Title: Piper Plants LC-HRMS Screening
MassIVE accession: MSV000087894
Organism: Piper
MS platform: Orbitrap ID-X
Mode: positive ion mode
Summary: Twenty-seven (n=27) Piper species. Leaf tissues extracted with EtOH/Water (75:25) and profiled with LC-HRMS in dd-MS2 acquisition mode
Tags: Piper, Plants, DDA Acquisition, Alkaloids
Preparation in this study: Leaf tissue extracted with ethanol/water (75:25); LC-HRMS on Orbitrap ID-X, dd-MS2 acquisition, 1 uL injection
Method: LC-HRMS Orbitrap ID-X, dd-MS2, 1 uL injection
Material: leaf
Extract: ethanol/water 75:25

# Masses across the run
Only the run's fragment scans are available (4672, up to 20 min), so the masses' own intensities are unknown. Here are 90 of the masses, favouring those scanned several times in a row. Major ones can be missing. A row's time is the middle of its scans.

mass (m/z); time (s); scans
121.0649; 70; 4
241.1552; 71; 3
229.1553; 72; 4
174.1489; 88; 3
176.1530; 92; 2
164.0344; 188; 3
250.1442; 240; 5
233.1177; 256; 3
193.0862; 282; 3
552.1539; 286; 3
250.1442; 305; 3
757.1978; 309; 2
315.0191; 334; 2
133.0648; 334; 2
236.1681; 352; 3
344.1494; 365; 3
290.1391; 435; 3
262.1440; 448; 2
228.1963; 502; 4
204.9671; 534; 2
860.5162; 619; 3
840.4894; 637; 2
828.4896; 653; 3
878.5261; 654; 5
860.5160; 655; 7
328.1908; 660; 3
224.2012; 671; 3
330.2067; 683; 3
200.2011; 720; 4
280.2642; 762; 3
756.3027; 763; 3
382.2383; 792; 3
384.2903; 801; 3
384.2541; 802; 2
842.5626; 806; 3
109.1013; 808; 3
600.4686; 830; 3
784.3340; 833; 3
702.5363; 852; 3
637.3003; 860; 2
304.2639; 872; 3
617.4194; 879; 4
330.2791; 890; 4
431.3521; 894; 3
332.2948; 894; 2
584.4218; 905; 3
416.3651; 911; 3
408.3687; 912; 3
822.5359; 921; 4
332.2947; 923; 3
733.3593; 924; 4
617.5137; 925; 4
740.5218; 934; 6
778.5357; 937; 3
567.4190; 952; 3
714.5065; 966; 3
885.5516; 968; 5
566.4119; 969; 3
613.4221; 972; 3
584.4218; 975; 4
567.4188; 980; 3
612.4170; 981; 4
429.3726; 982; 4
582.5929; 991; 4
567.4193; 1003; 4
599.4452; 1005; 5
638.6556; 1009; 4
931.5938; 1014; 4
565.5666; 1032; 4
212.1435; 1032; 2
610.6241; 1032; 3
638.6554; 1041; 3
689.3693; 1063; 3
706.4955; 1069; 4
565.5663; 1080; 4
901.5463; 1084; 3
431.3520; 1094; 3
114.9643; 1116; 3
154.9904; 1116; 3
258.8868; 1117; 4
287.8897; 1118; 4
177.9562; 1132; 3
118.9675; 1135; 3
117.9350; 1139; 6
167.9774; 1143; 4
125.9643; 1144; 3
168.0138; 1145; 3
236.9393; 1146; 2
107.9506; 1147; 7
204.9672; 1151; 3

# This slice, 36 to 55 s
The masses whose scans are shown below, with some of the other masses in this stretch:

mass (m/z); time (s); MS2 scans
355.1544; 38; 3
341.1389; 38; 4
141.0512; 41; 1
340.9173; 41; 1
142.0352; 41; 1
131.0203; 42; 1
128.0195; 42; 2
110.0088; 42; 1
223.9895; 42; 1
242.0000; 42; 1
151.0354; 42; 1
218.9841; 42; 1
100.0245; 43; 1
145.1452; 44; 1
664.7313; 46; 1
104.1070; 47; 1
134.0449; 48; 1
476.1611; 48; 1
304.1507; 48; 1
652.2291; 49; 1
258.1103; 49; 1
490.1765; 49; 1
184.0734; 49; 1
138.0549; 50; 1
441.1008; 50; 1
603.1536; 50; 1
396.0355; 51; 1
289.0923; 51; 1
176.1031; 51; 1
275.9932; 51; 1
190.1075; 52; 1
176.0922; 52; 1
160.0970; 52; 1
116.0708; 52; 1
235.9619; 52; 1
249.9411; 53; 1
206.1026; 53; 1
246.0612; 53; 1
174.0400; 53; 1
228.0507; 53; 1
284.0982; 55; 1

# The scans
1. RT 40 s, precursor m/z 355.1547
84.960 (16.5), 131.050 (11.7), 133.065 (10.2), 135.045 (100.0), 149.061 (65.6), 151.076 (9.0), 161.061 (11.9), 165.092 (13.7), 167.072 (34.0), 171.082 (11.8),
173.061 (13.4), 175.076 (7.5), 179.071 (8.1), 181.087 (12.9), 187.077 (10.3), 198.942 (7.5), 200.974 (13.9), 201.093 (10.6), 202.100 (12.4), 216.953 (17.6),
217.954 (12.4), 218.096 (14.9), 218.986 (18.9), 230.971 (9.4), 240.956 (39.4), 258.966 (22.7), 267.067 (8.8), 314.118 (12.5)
Likely S-Adenosylmethioninamine, C[S+](CCCN)CC1OC(n2cnc3c(N)ncnc32)C(O)C1O (C14H23N6O3S, [M]+). Class: 5'-deoxyribonucleosides. A better scan would help confirm this.
Ranked candidates for C14H23N6O3S [M]+:
S-Adenosylmethioninamine, C[S+](CCCN)CC1OC(n2cnc3c(N)ncnc32)C(O)C1O: 0.74
none of these: 0.26
Annotated peaks:
218.096 C8H16N3O2S+
202.100 C8H16N3OS+
133.065 C9H9O+

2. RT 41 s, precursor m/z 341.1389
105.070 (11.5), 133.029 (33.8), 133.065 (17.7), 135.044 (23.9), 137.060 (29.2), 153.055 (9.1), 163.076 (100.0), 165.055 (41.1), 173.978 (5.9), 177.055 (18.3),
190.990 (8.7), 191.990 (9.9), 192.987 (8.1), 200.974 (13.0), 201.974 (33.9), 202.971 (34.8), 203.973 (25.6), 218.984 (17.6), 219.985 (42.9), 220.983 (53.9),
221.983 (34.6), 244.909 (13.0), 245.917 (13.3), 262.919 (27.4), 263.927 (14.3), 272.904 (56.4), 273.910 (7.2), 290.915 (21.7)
Tentative composition C20H21O5+. Much of the strong signal is not assigned to this ion.

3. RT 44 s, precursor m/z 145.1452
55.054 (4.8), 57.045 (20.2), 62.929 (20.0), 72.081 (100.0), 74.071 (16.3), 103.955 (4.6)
C6H17N4+; most likely C6H16N4 as [M+H]+. No structure assigned. Class: Organonitrogen compounds.
Ranked candidates for C6H16N4 [M+H]+:
N6-Methylagmatine, CNC(=N)NCCCCN: 0.11
1-(4-aminobutyl)-1-methylguanidine, CN(CCCCN)C(=N)N (in silico): 0.04
none of these: 0.85
Annotated peaks:
72.081 C4H10N+ (C2H7N3 lost)
57.045 C2H5N2+ (C4H12N2 lost)
55.054 C4H7+ (C2H10N4 lost)

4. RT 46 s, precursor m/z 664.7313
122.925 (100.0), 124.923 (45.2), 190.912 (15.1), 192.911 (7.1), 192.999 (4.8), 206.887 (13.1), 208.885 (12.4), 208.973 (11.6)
Likely inorganic or metal-containing ion.

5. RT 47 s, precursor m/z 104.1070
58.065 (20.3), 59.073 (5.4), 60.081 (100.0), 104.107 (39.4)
Ion formula C5H14NO+; adduct and structure open. Class: Organonitrogen compounds. Possibly formed in the source.
Annotated peaks:
104.107 C5H14NO+ precursor
60.081 C3H10N+ (C2H4O lost)
58.065 C3H8N+ (C2H6O lost)

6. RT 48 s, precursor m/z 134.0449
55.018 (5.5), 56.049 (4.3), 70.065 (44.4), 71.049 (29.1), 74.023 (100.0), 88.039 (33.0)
Ion formula C4H8NO4+; adduct and structure open.
Annotated peaks:
88.039 C3H6NO2+ (CH2O2 lost)
74.023 C2H4NO2+ (C2H4O2 lost)
56.049 C3H6N+ (CH2O4 lost)
55.018 C3H3O+ (CH5NO3 lost)

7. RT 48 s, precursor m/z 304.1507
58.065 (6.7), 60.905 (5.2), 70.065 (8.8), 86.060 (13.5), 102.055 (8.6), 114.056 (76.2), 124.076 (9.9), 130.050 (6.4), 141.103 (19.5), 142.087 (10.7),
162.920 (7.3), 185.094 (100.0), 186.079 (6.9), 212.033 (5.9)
Small ions: 130.050 C5H8NO3+, 102.055 C4H8NO2+, 86.060 C4H8NO+, 70.065 C4H8N+, 58.065 C3H8N+. Formula: undetermined. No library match.

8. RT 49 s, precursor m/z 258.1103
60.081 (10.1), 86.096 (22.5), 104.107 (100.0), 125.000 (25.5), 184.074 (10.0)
[M+H]+, C8H20NO6P, C[N+](C)(C)CCOP(=O)([O-])OCC(O)CO, Glycero-3-phosphocholine [level 2].
Annotated peaks:
184.074 C5H15NO4P+ (C3H6O2 lost)
125.000 C2H6O4P+
104.107 C5H14NO+
86.096 C5H12N+
60.081 C3H10N+

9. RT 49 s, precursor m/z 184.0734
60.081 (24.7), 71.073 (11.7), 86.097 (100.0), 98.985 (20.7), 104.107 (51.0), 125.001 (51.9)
[M]+ of Phosphocholine (C5H15NO4P); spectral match. C[N+](C)(C)CCOP(=O)(O)O.
Annotated peaks:
125.001 C2H6O4P+ (C3H9N lost)
104.107 C5H14NO+ choline
98.985 H4O4P+ (C5H11N lost)
86.097 C5H12N+ (H3PO4 lost)
60.081 C3H10N+ protonated trimethylamine

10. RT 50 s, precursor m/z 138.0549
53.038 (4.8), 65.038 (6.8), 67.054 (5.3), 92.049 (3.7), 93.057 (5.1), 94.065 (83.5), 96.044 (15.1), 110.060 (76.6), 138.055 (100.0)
Ion formula C7H8NO2+; adduct and structure open. Class: Pyridines and derivatives.
Annotated peaks:
138.055 C7H8NO2+ precursor
110.060 C6H8NO+ (CO lost)
96.044 C5H6NO+ (C2H2O lost)
94.065 C6H8N+ (CO2 lost)
92.049 C6H6N+ (CH2O2 lost)
67.054 C5H7+ (C2HNO2 lost)
65.038 C5H5+ (C2H3NO2 lost)
53.038 C4H5+ (C3H3NO2 lost)

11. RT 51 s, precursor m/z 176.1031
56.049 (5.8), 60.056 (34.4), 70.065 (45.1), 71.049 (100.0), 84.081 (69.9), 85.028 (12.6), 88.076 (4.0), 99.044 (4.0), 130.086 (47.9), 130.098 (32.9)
[M+H]+ of C6H13N3O3; best candidate, uncertain: 5-Guanidino-2-hydroxypentanoic acid, N=C(N)NCCCC(O)C(=O)O.
Ranked candidates for C6H13N3O3 [M+H]+:
5-Guanidino-2-hydroxypentanoic acid, N=C(N)NCCCC(O)C(=O)O: 0.57
none of these: 0.43
Annotated peaks:
130.098 C5H12N3O+ (CH2O2 lost)
99.044 C5H7O2+ (CH7N3O lost)
88.076 C4H10NO+ (C2H4N2O2 lost)
85.028 C4H5O2+ (C2H9N3O lost)
84.081 C5H10N+ (CH4N2O3 lost)
71.049 C4H7O+
70.065 C4H8N+
56.049 C3H6N+

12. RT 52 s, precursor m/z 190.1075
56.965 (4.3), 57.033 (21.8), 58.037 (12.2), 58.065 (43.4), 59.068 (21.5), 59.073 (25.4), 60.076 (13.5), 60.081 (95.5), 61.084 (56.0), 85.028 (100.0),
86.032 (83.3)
Ion formula C8H16NO4+; adduct and structure open.
Annotated peaks:
85.028 C4H5O2+
60.081 C3H10N+
58.065 C3H8N+
57.033 C3H5O+

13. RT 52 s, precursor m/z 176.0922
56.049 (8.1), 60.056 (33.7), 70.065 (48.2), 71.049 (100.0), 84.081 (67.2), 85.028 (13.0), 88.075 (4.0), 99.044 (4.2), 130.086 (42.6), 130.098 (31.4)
C7H14NO4+; most likely C7H13NO4 as [M+H]+. No structure assigned. Class: Carboxylic acids and derivatives.
Annotated peaks:
130.086 C6H12NO2+ (CH2O2 lost)
99.044 C5H7O2+ (C2H7NO2 lost)
88.075 C4H10NO+ (C3H4O3 lost)
85.028 C4H5O2+ (C3H9NO2 lost)
84.081 C5H10N+ (C2H4O4 lost)
71.049 C4H7O+
70.065 C4H8N+
56.049 C3H6N+

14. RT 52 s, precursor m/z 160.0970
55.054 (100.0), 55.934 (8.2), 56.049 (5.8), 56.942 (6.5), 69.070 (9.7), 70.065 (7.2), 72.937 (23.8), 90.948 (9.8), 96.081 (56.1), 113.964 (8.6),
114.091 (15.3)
C7H14NO3+; most likely C7H13NO3 as [M+H]+. No structure assigned.
Ranked candidates for C7H13NO3 [M+H]+:
5-hydroxy-6-methylpiperidine-2-carboxylic acid, CC1NC(C(=O)O)CCC1O: 0.06
3-hydroxy-6-methylpiperidine-2-carboxylic acid, CC1CCC(O)C(C(=O)O)N1: 0.04
7-hydroxyazepane-2-carboxylic acid, O=C(O)C1CCCCC(O)N1: 0.03
none of these: 0.87
Annotated peaks:
114.091 C6H12NO+ (CH2O2 lost)
96.081 C6H10N+ (CH2O2 + H2O lost)
70.065 C4H8N+ (C3H6O3 lost)
69.070 C5H9+ (C2H5NO3 lost)
56.049 C3H6N+
55.054 C4H7+

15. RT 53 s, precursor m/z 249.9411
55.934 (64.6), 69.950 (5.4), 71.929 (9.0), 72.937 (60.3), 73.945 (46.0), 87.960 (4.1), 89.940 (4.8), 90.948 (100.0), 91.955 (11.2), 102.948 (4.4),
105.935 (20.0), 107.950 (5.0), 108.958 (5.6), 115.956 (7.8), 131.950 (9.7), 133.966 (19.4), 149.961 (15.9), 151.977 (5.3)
Likely inorganic or metal-containing ion.

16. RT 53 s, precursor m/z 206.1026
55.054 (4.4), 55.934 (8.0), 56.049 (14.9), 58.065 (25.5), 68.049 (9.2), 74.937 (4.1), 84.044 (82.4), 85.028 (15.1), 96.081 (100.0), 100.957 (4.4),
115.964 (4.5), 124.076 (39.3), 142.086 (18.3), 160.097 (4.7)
C8H16NO5+; most likely C8H15NO5 as [M+H]+. No structure assigned. Class: Carboxylic acids and derivatives.
Ranked candidates for C8H15NO5 [M+H]+:
2-(2-hydroxypropylamino)pentanedioic acid, CC(O)CNC(CCC(=O)O)C(=O)O: 0.19
none of these: 0.81
Annotated peaks:
160.097 C7H14NO3+ (CH2O2 lost)
142.086 C7H12NO2+ (CH2O2 + H2O lost)
124.076 C7H10NO+
96.081 C6H10N+
85.028 C4H5O2+
84.044 C4H6NO+
68.049 C4H6N+
58.065 C3H8N+
56.049 C3H6N+
55.054 C4H7+

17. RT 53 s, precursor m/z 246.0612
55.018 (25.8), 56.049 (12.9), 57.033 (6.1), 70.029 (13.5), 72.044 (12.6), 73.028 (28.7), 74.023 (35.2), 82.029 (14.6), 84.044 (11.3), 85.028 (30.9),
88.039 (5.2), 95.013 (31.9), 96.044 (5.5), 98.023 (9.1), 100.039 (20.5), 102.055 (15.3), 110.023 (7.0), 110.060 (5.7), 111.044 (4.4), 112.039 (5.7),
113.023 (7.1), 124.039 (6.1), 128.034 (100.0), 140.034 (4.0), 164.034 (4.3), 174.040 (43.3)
Ion formula C9H12NO7+; adduct and structure open. Class: Carboxylic acids and derivatives.
Annotated peaks:
174.040 C6H8NO5+ (C3H4O2 lost)
164.034 C8H6NO3+
140.034 C6H6NO3+
128.034 C5H6NO3+
124.039 C6H6NO2+
113.023 C5H5O3+
112.039 C5H6NO2+
111.044 C6H7O2+
110.060 C6H8NO+
110.023 C5H4NO2+
102.055 C4H8NO2+
100.039 C4H6NO2+
98.023 C4H4NO2+
96.044 C5H6NO+
95.013 C5H3O2+
88.039 C3H6NO2+
85.028 C4H5O2+
84.044 C4H6NO+
82.029 C4H4NO+
74.023 C2H4NO2+
73.028 C3H5O2+
72.044 C3H6NO+
70.029 C3H4NO+
57.033 C3H5O+
56.049 C3H6N+
55.018 C3H3O+

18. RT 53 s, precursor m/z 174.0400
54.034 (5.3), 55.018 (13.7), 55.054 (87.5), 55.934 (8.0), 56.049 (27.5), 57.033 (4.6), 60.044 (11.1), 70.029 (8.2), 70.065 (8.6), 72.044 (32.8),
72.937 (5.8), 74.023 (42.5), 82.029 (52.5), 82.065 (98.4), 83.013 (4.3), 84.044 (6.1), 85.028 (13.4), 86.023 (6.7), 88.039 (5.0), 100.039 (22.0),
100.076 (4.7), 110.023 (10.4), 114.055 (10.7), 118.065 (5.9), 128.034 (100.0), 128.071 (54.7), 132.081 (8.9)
Tentative composition C6H8NO5+.
Annotated peaks:
128.034 C5H6NO3+ (CH2O2 lost)
110.023 C5H4NO2+ (CH2O2 + H2O lost)
100.039 C4H6NO2+ (C2H2O3 lost)
88.039 C3H6NO2+ (C3H2O3 lost)
86.023 C3H4NO2+ (C3H4O3 lost)
85.028 C4H5O2+ (C2H3NO3 lost)
84.044 C4H6NO+ (C2H2O4 lost)
83.013 C4H3O2+ (C2H5NO3 lost)
82.029 C4H4NO+ (C2H4O4 lost)
74.023 C2H4NO2+
72.044 C3H6NO+
70.029 C3H4NO+
60.044 C2H6NO+
57.033 C3H5O+
56.049 C3H6N+
55.054 C4H7+
55.018 C3H3O+
54.034 C3H4N+

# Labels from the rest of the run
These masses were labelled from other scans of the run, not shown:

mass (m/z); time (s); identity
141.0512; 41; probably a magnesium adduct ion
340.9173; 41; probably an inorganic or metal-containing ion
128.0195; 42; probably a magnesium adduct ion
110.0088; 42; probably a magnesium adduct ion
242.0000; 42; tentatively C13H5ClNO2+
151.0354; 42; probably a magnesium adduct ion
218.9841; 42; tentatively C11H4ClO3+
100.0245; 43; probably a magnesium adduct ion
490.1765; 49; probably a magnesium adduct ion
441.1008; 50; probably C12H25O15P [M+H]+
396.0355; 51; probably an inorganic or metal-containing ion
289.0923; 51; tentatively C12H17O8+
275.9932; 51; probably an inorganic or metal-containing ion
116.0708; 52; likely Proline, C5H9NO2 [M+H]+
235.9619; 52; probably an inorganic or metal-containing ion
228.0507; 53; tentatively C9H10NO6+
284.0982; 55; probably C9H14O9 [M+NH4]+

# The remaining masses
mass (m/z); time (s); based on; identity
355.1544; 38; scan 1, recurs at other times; likely S-Adenosylmethioninamine, C14H23N6O3S [M]+ (perhaps background, or a peak's tail)
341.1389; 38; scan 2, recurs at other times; tentatively C20H21O5+ (the spectrum may be mixed) (perhaps background, or a peak's tail)
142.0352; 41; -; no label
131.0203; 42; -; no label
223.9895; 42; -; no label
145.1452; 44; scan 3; probably C6H16N4 [M+H]+
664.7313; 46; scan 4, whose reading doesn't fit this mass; no label
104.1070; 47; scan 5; C5H14NO+
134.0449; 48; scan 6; C4H8NO4+
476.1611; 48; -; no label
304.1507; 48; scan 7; no label
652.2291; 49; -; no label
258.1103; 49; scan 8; putatively Glycero-3-phosphocholine, C8H20NO6P [M+H]+
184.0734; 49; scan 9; putatively Phosphocholine, C5H15NO4P [M]+
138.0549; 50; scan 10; C7H8NO2+
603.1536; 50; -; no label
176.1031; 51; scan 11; tentatively 5-Guanidino-2-hydroxypentanoic acid, C6H13N3O3 [M+H]+
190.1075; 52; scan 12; C8H16NO4+
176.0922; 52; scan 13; probably C7H13NO4 [M+H]+
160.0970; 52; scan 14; probably C7H13NO3 [M+H]+
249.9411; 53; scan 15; probably an inorganic or metal-containing ion
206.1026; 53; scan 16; probably C8H15NO5 [M+H]+
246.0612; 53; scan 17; C9H12NO7+
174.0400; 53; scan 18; tentatively C6H8NO5+